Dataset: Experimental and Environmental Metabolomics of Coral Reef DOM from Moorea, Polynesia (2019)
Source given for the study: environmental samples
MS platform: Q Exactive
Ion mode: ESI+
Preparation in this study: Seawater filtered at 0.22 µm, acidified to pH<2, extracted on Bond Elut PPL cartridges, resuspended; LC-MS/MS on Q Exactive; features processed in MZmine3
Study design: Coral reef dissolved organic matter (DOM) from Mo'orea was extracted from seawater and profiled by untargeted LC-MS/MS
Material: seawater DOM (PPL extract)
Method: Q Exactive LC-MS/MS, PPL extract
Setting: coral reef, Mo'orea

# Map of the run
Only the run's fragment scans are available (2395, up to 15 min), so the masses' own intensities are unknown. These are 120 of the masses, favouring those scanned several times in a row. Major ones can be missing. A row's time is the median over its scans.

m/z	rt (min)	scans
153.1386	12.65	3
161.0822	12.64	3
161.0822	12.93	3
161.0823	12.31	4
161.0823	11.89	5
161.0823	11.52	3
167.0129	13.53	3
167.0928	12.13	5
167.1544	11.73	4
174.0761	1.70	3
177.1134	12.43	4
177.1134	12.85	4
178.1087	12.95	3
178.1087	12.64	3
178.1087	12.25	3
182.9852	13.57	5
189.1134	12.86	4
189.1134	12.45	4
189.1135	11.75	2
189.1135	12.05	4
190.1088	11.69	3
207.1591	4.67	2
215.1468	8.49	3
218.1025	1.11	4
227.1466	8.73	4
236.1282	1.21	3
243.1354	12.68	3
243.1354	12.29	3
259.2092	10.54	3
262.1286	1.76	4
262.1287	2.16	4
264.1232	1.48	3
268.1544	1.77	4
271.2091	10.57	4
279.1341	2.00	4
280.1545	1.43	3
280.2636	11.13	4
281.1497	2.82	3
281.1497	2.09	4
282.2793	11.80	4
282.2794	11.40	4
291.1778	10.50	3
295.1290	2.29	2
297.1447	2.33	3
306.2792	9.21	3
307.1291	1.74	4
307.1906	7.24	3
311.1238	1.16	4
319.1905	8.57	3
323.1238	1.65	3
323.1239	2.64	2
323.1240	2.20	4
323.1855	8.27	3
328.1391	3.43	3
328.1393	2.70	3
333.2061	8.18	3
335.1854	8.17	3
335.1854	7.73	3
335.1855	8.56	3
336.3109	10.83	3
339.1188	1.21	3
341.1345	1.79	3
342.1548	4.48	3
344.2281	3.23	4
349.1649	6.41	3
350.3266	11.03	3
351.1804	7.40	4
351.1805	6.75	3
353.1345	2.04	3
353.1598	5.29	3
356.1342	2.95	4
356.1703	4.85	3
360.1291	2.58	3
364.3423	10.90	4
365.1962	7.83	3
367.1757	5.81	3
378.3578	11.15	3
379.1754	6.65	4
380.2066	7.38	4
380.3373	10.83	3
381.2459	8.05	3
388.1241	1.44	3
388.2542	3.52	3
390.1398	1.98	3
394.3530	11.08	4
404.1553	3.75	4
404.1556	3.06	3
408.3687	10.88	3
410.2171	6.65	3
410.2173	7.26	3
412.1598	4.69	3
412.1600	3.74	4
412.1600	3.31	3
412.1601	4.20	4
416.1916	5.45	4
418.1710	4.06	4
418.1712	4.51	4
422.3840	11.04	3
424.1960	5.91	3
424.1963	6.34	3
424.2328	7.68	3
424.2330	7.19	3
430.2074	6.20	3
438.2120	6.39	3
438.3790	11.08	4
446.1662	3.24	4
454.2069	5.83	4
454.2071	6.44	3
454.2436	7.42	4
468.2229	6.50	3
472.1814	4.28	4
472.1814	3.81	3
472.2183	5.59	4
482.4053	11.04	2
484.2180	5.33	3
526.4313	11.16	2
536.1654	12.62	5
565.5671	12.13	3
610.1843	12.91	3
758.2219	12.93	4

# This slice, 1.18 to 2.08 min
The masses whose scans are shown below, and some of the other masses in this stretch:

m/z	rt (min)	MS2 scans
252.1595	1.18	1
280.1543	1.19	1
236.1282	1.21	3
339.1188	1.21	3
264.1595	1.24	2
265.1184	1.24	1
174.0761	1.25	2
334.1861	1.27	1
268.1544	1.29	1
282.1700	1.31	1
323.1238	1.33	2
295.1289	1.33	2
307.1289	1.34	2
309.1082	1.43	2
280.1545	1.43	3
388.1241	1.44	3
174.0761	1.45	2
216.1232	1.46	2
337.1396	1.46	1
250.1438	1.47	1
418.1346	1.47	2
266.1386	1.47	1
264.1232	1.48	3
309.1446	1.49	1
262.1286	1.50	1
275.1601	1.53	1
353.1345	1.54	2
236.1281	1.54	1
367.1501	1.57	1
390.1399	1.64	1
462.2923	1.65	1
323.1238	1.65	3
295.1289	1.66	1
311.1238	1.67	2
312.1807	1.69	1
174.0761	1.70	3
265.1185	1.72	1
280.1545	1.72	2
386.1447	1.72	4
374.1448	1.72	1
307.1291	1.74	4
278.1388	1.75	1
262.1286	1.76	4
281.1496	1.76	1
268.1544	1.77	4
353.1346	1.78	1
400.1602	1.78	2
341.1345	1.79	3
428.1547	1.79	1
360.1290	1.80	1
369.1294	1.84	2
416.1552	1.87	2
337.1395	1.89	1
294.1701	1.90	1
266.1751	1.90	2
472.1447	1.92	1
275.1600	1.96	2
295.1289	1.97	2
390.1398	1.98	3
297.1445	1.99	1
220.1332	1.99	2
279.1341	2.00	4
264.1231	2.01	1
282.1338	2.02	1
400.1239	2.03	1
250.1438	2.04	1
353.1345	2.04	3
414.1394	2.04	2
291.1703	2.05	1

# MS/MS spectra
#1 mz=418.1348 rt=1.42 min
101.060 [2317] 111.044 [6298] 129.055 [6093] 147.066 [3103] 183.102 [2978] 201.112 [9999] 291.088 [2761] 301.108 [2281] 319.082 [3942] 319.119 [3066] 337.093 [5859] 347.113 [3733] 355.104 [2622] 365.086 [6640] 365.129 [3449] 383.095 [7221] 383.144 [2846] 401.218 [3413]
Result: C17H24NO11+; most likely C17H20O11 as [M+NH4]+. No structure assigned.

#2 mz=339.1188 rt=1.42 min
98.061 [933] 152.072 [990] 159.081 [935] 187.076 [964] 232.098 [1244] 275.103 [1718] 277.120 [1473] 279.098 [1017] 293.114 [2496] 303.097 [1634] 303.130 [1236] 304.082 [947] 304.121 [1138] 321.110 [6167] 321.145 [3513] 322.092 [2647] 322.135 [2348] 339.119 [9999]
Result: Ion formula C15H19N2O7+; adduct and structure open.
Peak formulas, by exact mass: 98.061: C5H8NO+; 152.072: C8H10NO2+; 159.081: C11H11O+; 187.076: C12H11O2+; 232.098: C13H14NO3+; 275.103: C14H15N2O4+ (loss of CH2O2 + H2O); 279.098: C13H15N2O5+ (loss of C2H4O2); 293.114: C14H17N2O5+ (loss of CH2O2); 303.097: C15H15N2O5+ (loss of 2 H2O); 304.082: C15H14NO6+ (loss of H2O + NH3); 322.092: C15H16NO7+ (loss of NH3); 339.119: precursor

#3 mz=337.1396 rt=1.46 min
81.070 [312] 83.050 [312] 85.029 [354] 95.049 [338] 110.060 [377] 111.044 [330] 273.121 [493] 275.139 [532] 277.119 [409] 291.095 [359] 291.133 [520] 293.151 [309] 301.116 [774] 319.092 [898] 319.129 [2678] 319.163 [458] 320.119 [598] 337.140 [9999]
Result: C16H21N2O6+; most likely C16H20N2O6 as [M+H]+. No structure assigned.
Peak formulas, by exact mass: 81.070: C6H9+; 83.050: C5H7O+; 85.029: C4H5O2+; 95.049: C6H7O+; 110.060: C6H8NO+; 111.044: C6H7O2+; 273.121: C12H19NO6+•; 275.139: C15H19N2O3+ (loss of CH2O3); 277.119: C14H17N2O4+ (loss of C2H4O2); 319.129: C16H19N2O5+ (loss of H2O); 337.140: precursor

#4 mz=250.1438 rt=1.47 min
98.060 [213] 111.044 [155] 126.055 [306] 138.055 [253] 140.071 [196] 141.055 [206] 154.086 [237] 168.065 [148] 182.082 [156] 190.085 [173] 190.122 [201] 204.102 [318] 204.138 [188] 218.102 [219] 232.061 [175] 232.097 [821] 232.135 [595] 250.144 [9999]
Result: Best ion formula, uncertain: C14H20NO3+.
Peak formulas, by exact mass: 98.060: C5H8NO+; 111.044: C6H7O2+; 126.055: C6H8NO2+; 138.055: C7H8NO2+; 140.071: C7H10NO2+; 141.055: C7H9O3+; 154.086: C8H12NO2+ (loss of C6H8O); 168.065: C8H10NO3+ (loss of C6H10); 182.082: C9H12NO3+ (loss of C5H8); 190.122: C12H16NO+ (loss of C2H4O2); 204.102: C12H14NO2+ (loss of C2H6O); 204.138: C13H18NO+ (loss of CH2O2); 250.144: precursor

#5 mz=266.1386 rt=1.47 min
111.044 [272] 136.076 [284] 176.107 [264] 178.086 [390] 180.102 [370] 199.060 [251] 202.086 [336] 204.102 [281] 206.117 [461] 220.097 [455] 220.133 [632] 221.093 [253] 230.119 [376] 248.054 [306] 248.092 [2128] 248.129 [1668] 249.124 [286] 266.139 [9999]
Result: Probably not a sample metabolite as such: calcium adduct ion, CaC11H25NO2Na+.

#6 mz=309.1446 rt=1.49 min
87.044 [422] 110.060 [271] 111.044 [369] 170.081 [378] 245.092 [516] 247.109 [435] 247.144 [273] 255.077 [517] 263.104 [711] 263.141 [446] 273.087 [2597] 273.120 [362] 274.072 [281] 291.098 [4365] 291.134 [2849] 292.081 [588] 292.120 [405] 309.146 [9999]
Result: Ion formula C15H21N2O5+; adduct and structure open. This scan alone may not settle the call.

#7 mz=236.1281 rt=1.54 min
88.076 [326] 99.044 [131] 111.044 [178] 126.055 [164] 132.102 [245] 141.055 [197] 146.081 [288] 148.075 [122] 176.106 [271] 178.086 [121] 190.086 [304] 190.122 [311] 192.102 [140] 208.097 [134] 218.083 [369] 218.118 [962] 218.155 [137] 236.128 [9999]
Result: C13H18NO3+; most likely C13H17NO3 as [M+H]+. No structure assigned.
Peak formulas, by exact mass: 88.076: C4H10NO+; 99.044: C5H7O2+; 111.044: C6H7O2+; 126.055: C6H8NO2+; 132.102: C6H14NO2+; 141.055: C7H9O3+ (loss of C6H9N); 146.081: C6H12NO3+ (loss of C7H6); 148.075: C9H10NO+ (loss of C4H8O2); 176.106: C11H14NO+ (loss of C2H4O2); 178.086: C10H12NO2+ (loss of C3H6O); 190.086: C11H12NO2+ (loss of C2H6O); 190.122: C12H16NO+ (loss of CH2O2); 192.102: C11H14NO2+ (loss of C2H4O); 208.097: C11H14NO3+ (loss of C2H4); 218.118: C13H16NO2+ (loss of H2O); 236.128: precursor

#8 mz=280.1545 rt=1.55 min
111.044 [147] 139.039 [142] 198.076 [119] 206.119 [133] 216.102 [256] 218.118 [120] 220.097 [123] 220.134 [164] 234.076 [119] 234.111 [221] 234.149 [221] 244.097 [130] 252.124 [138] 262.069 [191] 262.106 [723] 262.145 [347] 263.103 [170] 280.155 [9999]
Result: Ion formula C15H22NO4+; adduct and structure open.
Peak formulas, by exact mass: 111.044: C6H7O2+; 139.039: C7H7O3+; 198.076: C9H12NO4+ (loss of C6H10); 206.119: C12H16NO2+ (loss of C3H6O2); 216.102: C13H14NO2+; 218.118: C13H16NO2+ (loss of C2H6O2); 220.097: C12H14NO3+ (loss of C3H8O); 220.134: C13H18NO2+ (loss of C2H4O2); 234.149: C14H20NO2+ (loss of CH2O2); 280.155: precursor

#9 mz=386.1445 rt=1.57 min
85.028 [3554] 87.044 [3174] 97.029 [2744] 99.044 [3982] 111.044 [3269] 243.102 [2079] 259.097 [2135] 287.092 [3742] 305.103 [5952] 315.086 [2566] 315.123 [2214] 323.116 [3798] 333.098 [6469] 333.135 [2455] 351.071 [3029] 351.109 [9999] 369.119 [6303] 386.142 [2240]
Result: C17H24NO9+; most likely C17H20O9 as [M+NH4]+. No structure assigned.
Peak formulas, by exact mass: 85.028: C4H5O2+; 87.044: C4H7O2+; 97.029: C5H5O2+; 99.044: C5H7O2+; 111.044: C6H7O2+; 243.102: C15H15O3+; 259.097: C15H15O4+; 287.092: C16H15O5+; 305.103: C16H17O6+; 315.086: C17H15O6+; 333.098: C17H17O7+ (loss of 2 H2O + NH3); 369.119: C17H21O9+ (loss of NH3); 386.142: precursor

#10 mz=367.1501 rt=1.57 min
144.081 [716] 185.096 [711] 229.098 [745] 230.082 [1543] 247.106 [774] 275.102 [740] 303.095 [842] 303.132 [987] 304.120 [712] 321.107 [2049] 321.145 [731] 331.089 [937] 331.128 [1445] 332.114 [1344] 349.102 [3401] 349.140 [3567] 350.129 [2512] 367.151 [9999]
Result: Tentatively Tryptophan 2-C-mannoside, NC(Cc1c(C2OC(CO)C(O)C(O)C2O)[nH]c2ccccc12)C(=O)O (C17H22N2O7, [M+H]+). This scan alone may not settle the call.
Peak formulas, by exact mass: 144.081: C10H10N+; 185.096: C13H13O+; 230.082: C13H12NO3+; 303.132: C13H21NO7+•; 321.145: C16H21N2O5+ (loss of CH2O2); 332.114: C17H18NO6+ (loss of H2O + NH3); 349.140: C17H21N2O6+ (loss of H2O); 367.151: precursor
Candidates for C17H22N2O7 [M+H]+, with the chance of each: Tryptophan 2-C-mannoside, NC(Cc1c(C2OC(CO)C(O)C(O)C2O)[nH]c2ccccc12)C(=O)O (0.56); O=C(O)C1Cc2c([nH]c3ccccc23)C(C(O)C(O)C(O)C(O)CO)N1 (0.09); 1-beta-D-Glucopyranosyl-L-tryptophan, NC(Cc1cn(C2OC(CO)C(O)C(O)C2O)c2ccccc12)C(=O)O (0.05); none of these (0.30)

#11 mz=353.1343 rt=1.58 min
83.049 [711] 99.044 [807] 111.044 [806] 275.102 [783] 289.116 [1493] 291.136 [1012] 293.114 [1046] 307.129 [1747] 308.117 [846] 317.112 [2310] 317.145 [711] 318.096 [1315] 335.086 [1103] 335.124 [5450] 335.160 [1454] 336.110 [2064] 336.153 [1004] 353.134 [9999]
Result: Best ion formula, uncertain: C16H21N2O7+.
Peak formulas, by exact mass: 83.049: C5H7O+; 99.044: C5H7O2+; 111.044: C6H7O2+; 275.102: C14H15N2O4+ (loss of C2H6O3); 289.116: C12H19NO7+•; 293.114: C14H17N2O5+ (loss of C2H4O2); 307.129: C15H19N2O5+ (loss of CH2O2); 317.112: C16H17N2O5+ (loss of 2 H2O); 318.096: C16H16NO6+ (loss of H2O + NH3); 335.124: C16H19N2O6+ (loss of H2O); 353.134: precursor

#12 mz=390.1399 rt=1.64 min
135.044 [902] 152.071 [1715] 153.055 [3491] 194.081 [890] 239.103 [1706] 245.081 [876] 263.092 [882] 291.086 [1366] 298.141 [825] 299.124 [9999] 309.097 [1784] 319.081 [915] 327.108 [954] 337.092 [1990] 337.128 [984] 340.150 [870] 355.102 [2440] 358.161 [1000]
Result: C16H24NO10+; most likely C16H20O10 as [M+NH4]+. No structure assigned.
Peak formulas, by exact mass: 135.044: C8H7O2+; 152.071: C8H10NO2+; 153.055: C8H9O3+; 194.081: C10H12NO3+; 245.081: C14H13O4+; 263.092: C14H15O5+; 291.086: C15H15O6+; 309.097: C15H17O7+; 319.081: C16H15O7+; 327.108: C15H19O8+ (loss of CH5NO2); 337.092: C16H17O8+ (loss of 2 H2O + NH3); 355.102: C16H19O9+ (loss of H2O + NH3)

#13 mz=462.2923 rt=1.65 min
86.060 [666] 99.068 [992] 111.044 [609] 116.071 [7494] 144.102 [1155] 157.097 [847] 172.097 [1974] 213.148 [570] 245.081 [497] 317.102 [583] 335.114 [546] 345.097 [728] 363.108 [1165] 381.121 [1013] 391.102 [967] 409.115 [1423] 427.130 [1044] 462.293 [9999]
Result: Low-mass fragments fit 172.097 C8H14NO3+, 157.097 C7H13N2O2+, 144.102 C7H14NO2+, 116.071 C5H10NO2+, 111.044 C6H7O2+, 86.060 C4H8NO+.

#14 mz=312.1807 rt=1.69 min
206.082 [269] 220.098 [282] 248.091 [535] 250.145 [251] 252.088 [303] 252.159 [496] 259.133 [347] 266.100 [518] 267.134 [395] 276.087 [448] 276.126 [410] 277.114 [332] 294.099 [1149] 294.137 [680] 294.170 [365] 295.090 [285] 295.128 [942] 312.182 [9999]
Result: Best ion formula, uncertain: C16H26NO5+. Another ion of the same compound would help confirm this.

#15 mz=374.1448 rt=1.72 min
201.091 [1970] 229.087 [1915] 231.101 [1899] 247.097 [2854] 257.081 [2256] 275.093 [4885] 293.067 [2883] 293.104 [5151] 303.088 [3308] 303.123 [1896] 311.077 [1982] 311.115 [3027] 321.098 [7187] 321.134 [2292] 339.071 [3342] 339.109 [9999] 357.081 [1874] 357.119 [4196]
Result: C16H24NO9+; most likely C16H20O9 as [M+NH4]+. No structure assigned.

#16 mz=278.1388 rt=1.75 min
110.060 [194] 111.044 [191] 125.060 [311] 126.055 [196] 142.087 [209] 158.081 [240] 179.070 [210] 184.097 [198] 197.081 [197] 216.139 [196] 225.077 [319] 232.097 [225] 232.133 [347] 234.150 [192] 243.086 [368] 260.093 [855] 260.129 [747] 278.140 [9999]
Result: Best ion formula, uncertain: C15H20NO4+.
Peak formulas, by exact mass: 110.060: C6H8NO+; 111.044: C6H7O2+; 125.060: C7H9O2+; 126.055: C6H8NO2+; 142.087: C7H12NO2+; 158.081: C7H12NO3+; 179.070: C10H11O3+ (loss of C5H9NO); 184.097: C9H14NO3+ (loss of C6H6O); 197.081: C10H13O4+ (loss of C5H7N); 216.139: C14H18NO+ (loss of CH2O3); 232.097: C13H14NO3+ (loss of C2H6O); 232.133: C14H18NO2+ (loss of CH2O2); 234.150: C14H20NO2+ (loss of CO2); 260.129: C15H18NO3+ (loss of H2O); 278.140: precursor

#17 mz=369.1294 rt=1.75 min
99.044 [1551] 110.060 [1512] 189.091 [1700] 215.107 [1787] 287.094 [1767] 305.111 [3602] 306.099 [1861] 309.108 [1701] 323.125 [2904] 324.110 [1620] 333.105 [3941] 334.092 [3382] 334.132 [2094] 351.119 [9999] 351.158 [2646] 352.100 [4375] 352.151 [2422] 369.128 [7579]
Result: Best ion formula, uncertain: C16H21N2O8+. This scan alone may not settle the call.
Peak formulas, by exact mass: 99.044: C5H7O2+; 110.060: C6H8NO+; 189.091: C12H13O2+; 215.107: C14H15O2+; 305.111: C12H19NO8+•; 309.108: C14H17N2O6+ (loss of C2H4O2); 323.125: C15H19N2O6+ (loss of CH2O2); 334.092: C16H16NO7+ (loss of H2O + NH3); 351.119: C16H19N2O7+ (loss of H2O); 369.128: precursor

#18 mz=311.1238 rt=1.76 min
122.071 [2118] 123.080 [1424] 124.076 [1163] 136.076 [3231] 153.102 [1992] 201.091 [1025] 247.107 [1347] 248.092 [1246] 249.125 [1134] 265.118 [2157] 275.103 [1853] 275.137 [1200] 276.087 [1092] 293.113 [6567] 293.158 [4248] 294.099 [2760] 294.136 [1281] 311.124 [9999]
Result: C14H19N2O6+; most likely C14H18N2O6 as [M+H]+. No structure assigned.
Peak formulas, by exact mass: 123.080: C8H11O+; 124.076: C7H10NO+; 136.076: C8H10NO+; 153.102: C8H13N2O+; 201.091: C13H13O2+; 247.107: C13H15N2O3+ (loss of CH2O2 + H2O); 248.092: C13H14NO4+ (loss of CH5NO2); 265.118: C13H17N2O4+ (loss of CH2O2); 275.103: C14H15N2O4+ (loss of 2 H2O); 276.087: C14H14NO5+ (loss of H2O + NH3); 293.113: C14H17N2O5+ (loss of H2O); 311.124: precursor

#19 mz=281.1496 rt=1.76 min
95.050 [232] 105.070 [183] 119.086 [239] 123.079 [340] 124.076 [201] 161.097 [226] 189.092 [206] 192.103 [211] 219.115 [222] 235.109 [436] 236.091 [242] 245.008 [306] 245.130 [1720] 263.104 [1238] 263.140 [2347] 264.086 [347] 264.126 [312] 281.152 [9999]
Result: Losses from the precursor: 2 H2O to 245.130, C2H7N to 236.091. Low-mass fragments fit 119.086 C9H11+, 105.070 C8H9+, 95.050 C6H7O+.

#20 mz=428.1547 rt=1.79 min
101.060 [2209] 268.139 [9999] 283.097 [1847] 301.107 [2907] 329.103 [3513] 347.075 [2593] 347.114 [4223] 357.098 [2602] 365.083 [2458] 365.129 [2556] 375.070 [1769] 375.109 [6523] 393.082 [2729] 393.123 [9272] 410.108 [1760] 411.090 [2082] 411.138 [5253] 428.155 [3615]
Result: C19H26NO10+; most likely C19H22O10 as [M+NH4]+. No structure assigned.

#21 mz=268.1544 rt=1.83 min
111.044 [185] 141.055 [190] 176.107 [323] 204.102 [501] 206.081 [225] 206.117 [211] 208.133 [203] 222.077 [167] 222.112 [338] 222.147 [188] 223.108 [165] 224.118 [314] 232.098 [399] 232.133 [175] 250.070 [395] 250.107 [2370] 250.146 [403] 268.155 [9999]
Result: Ion formula C14H22NO4+; adduct and structure open.

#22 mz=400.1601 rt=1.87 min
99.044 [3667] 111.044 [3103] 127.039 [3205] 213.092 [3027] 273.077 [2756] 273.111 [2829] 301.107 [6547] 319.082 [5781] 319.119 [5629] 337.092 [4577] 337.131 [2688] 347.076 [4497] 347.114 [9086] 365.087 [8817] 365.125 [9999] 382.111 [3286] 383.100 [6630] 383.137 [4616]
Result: Ion formula C18H26NO9+; adduct and structure open.
Peak formulas, by exact mass: 99.044: C5H7O2+; 111.044: C6H7O2+; 127.039: C6H7O3+; 213.092: C14H13O2+; 301.107: C17H17O5+; 319.082: C16H15O7+; 319.119: C17H19O6+; 337.092: C16H17O8+; 347.114: C18H19O7+ (loss of 2 H2O + NH3)

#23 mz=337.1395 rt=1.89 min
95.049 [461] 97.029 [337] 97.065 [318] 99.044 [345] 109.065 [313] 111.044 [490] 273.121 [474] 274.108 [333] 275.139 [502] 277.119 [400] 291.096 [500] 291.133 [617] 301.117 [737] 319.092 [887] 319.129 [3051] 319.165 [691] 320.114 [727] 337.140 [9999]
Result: Ion formula C16H21N2O6+; adduct and structure open. This scan alone may not settle the call.
Peak formulas, by exact mass: 95.049: C6H7O+; 97.029: C5H5O2+; 97.065: C6H9O+; 99.044: C5H7O2+; 109.065: C7H9O+; 111.044: C6H7O2+; 273.121: C12H19NO6+•; 274.108: C15H16NO4+ (loss of CH5NO2); 275.139: C15H19N2O3+ (loss of CH2O3); 277.119: C14H17N2O4+ (loss of C2H4O2); 319.129: C16H19N2O5+ (loss of H2O); 320.114: C16H18NO6+ (loss of NH3); 337.140: precursor

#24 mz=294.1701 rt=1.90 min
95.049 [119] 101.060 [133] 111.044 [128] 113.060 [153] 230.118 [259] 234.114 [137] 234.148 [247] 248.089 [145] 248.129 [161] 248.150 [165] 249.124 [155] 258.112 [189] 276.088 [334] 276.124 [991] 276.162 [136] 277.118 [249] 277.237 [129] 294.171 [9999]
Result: Best ion formula, uncertain: C16H24NO4+.

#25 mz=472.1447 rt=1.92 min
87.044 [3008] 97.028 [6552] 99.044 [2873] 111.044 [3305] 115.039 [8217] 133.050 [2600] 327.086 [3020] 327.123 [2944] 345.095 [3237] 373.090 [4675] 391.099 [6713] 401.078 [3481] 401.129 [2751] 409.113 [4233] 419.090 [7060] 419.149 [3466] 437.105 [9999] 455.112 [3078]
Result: C20H26NO12+; most likely C20H22O12 as [M+NH4]+. No structure assigned.
Peak formulas, by exact mass: 87.044: C4H7O2+; 97.028: C5H5O2+; 99.044: C5H7O2+; 111.044: C6H7O2+; 115.039: C5H7O3+; 133.050: C5H9O4+; 327.086: C18H15O6+; 327.123: C19H19O5+; 409.113: C19H21O10+ (loss of CH5NO2)

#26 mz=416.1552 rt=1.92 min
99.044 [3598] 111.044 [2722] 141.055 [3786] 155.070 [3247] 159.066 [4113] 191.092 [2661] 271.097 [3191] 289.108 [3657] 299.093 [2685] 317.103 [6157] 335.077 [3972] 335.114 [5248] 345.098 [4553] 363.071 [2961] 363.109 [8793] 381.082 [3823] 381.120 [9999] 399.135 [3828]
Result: C18H26NO10+; most likely C18H22O10 as [M+NH4]+. No structure assigned.
Peak formulas, by exact mass: 99.044: C5H7O2+; 111.044: C6H7O2+; 141.055: C7H9O3+; 155.070: C8H11O3+; 159.066: C7H11O4+; 191.092: C8H15O5+; 271.097: C16H15O4+; 289.108: C16H17O5+; 335.077: C16H15O8+; 345.098: C18H17O7+

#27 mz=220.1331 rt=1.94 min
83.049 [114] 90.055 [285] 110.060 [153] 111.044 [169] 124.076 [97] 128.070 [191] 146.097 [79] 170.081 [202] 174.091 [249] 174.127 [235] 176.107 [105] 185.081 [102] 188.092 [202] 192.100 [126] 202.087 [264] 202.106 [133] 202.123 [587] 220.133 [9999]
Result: C13H18NO2+; most likely C13H17NO2 as [M+H]+. No structure assigned.
Peak formulas, by exact mass: 83.049: C5H7O+; 90.055: C3H8NO2+; 110.060: C6H8NO+; 111.044: C6H7O2+; 124.076: C7H10NO+ (loss of C6H8O); 128.070: C6H10NO2+ (loss of C7H8); 146.097: C10H12N+ (loss of C3H6O2); 174.091: C11H12NO+ (loss of C2H6O); 174.127: C12H16N+ (loss of CH2O2); 176.107: C11H14NO+ (loss of C2H4O); 202.123: C13H16NO+ (loss of H2O); 220.133: precursor

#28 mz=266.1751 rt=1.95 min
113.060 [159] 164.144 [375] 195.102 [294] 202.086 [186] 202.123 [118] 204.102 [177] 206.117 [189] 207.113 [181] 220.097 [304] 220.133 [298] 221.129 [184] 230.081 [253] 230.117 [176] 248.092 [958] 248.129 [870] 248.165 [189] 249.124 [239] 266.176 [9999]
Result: Best ion formula, uncertain: C15H24NO3+.

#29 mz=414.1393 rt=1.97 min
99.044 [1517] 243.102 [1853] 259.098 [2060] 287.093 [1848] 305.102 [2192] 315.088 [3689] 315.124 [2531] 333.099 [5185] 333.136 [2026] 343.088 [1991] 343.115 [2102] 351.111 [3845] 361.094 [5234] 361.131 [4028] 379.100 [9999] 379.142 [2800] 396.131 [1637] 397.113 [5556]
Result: C18H24NO10+; most likely C18H20O10 as [M+NH4]+. No structure assigned.

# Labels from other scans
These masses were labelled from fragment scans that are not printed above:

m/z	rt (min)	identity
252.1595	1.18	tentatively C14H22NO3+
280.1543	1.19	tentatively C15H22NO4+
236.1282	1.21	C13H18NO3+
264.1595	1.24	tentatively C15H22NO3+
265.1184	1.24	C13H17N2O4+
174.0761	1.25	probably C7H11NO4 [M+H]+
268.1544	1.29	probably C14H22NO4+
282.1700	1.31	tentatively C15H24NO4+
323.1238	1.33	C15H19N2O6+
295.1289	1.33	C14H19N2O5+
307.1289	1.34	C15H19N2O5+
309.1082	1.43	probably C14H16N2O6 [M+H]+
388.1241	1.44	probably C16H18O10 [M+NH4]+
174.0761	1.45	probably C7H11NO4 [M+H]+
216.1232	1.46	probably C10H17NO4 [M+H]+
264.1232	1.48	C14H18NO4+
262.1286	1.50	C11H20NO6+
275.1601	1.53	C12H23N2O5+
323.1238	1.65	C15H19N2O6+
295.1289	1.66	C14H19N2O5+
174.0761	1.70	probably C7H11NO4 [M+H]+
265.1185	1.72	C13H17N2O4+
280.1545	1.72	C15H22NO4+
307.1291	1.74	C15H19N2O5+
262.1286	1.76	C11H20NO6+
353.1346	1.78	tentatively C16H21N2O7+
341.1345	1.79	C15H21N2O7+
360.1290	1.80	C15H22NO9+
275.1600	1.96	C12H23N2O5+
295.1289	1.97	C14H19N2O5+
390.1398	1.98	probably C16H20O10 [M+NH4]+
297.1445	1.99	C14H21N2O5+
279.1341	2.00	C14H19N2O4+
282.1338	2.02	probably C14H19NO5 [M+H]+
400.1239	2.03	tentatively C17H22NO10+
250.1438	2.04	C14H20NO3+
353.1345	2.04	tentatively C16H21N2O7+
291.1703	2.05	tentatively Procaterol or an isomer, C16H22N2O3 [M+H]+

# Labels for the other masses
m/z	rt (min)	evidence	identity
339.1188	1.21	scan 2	C15H19N2O7+
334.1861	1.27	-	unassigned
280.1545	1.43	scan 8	C15H22NO4+
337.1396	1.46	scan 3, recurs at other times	probably C16H20N2O6 [M+H]+ (perhaps background, or a peak's tail)
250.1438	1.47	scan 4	tentatively C14H20NO3+
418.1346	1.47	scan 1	probably C17H20O11 [M+NH4]+
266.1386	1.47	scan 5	probably a calcium adduct ion
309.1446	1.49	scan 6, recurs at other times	probably C15H21N2O5+ (perhaps background, or a peak's tail)
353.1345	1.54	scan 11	tentatively C16H21N2O7+
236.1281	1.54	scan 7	probably C13H17NO3 [M+H]+
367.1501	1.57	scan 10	tentatively Tryptophan 2-C-mannoside, C17H22N2O7 [M+H]+
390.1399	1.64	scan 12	probably C16H20O10 [M+NH4]+
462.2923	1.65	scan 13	unassigned
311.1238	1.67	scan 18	probably C14H18N2O6 [M+H]+
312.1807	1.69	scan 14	tentatively C16H26NO5+
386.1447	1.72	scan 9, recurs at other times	probably C17H20O9 [M+NH4]+ (perhaps background, or a peak's tail)
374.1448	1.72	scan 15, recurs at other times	probably C16H20O9 [M+NH4]+ (perhaps background, or a peak's tail)
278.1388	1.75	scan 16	tentatively C15H20NO4+
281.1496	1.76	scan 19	unassigned
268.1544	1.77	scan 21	probably C14H22NO4+
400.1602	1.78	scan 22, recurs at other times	C18H26NO9+ (perhaps background, or a peak's tail)
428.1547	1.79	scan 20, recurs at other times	probably C19H22O10 [M+NH4]+ (perhaps background, or a peak's tail)
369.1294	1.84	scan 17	tentatively C16H21N2O8+
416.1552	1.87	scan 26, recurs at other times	probably C18H22O10 [M+NH4]+ (perhaps background, or a peak's tail)
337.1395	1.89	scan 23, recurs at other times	probably C16H21N2O6+ (perhaps background, or a peak's tail)
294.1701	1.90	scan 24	tentatively C16H24NO4+
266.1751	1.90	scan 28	tentatively C15H24NO3+
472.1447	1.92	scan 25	probably C20H22O12 [M+NH4]+
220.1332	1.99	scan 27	probably C13H17NO2 [M+H]+
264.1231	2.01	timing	probably [M+H-H2O]+ of the molecule that gives 282.1338 (C14H19NO5)
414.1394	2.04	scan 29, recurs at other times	probably C18H20O10 [M+NH4]+ (perhaps background, or a peak's tail)

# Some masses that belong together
- At 2.02 min, 2 masses probably come from one molecule, C14H19NO5: 282.1338 [M+H]+ and 264.1231 [M+H-H2O]+.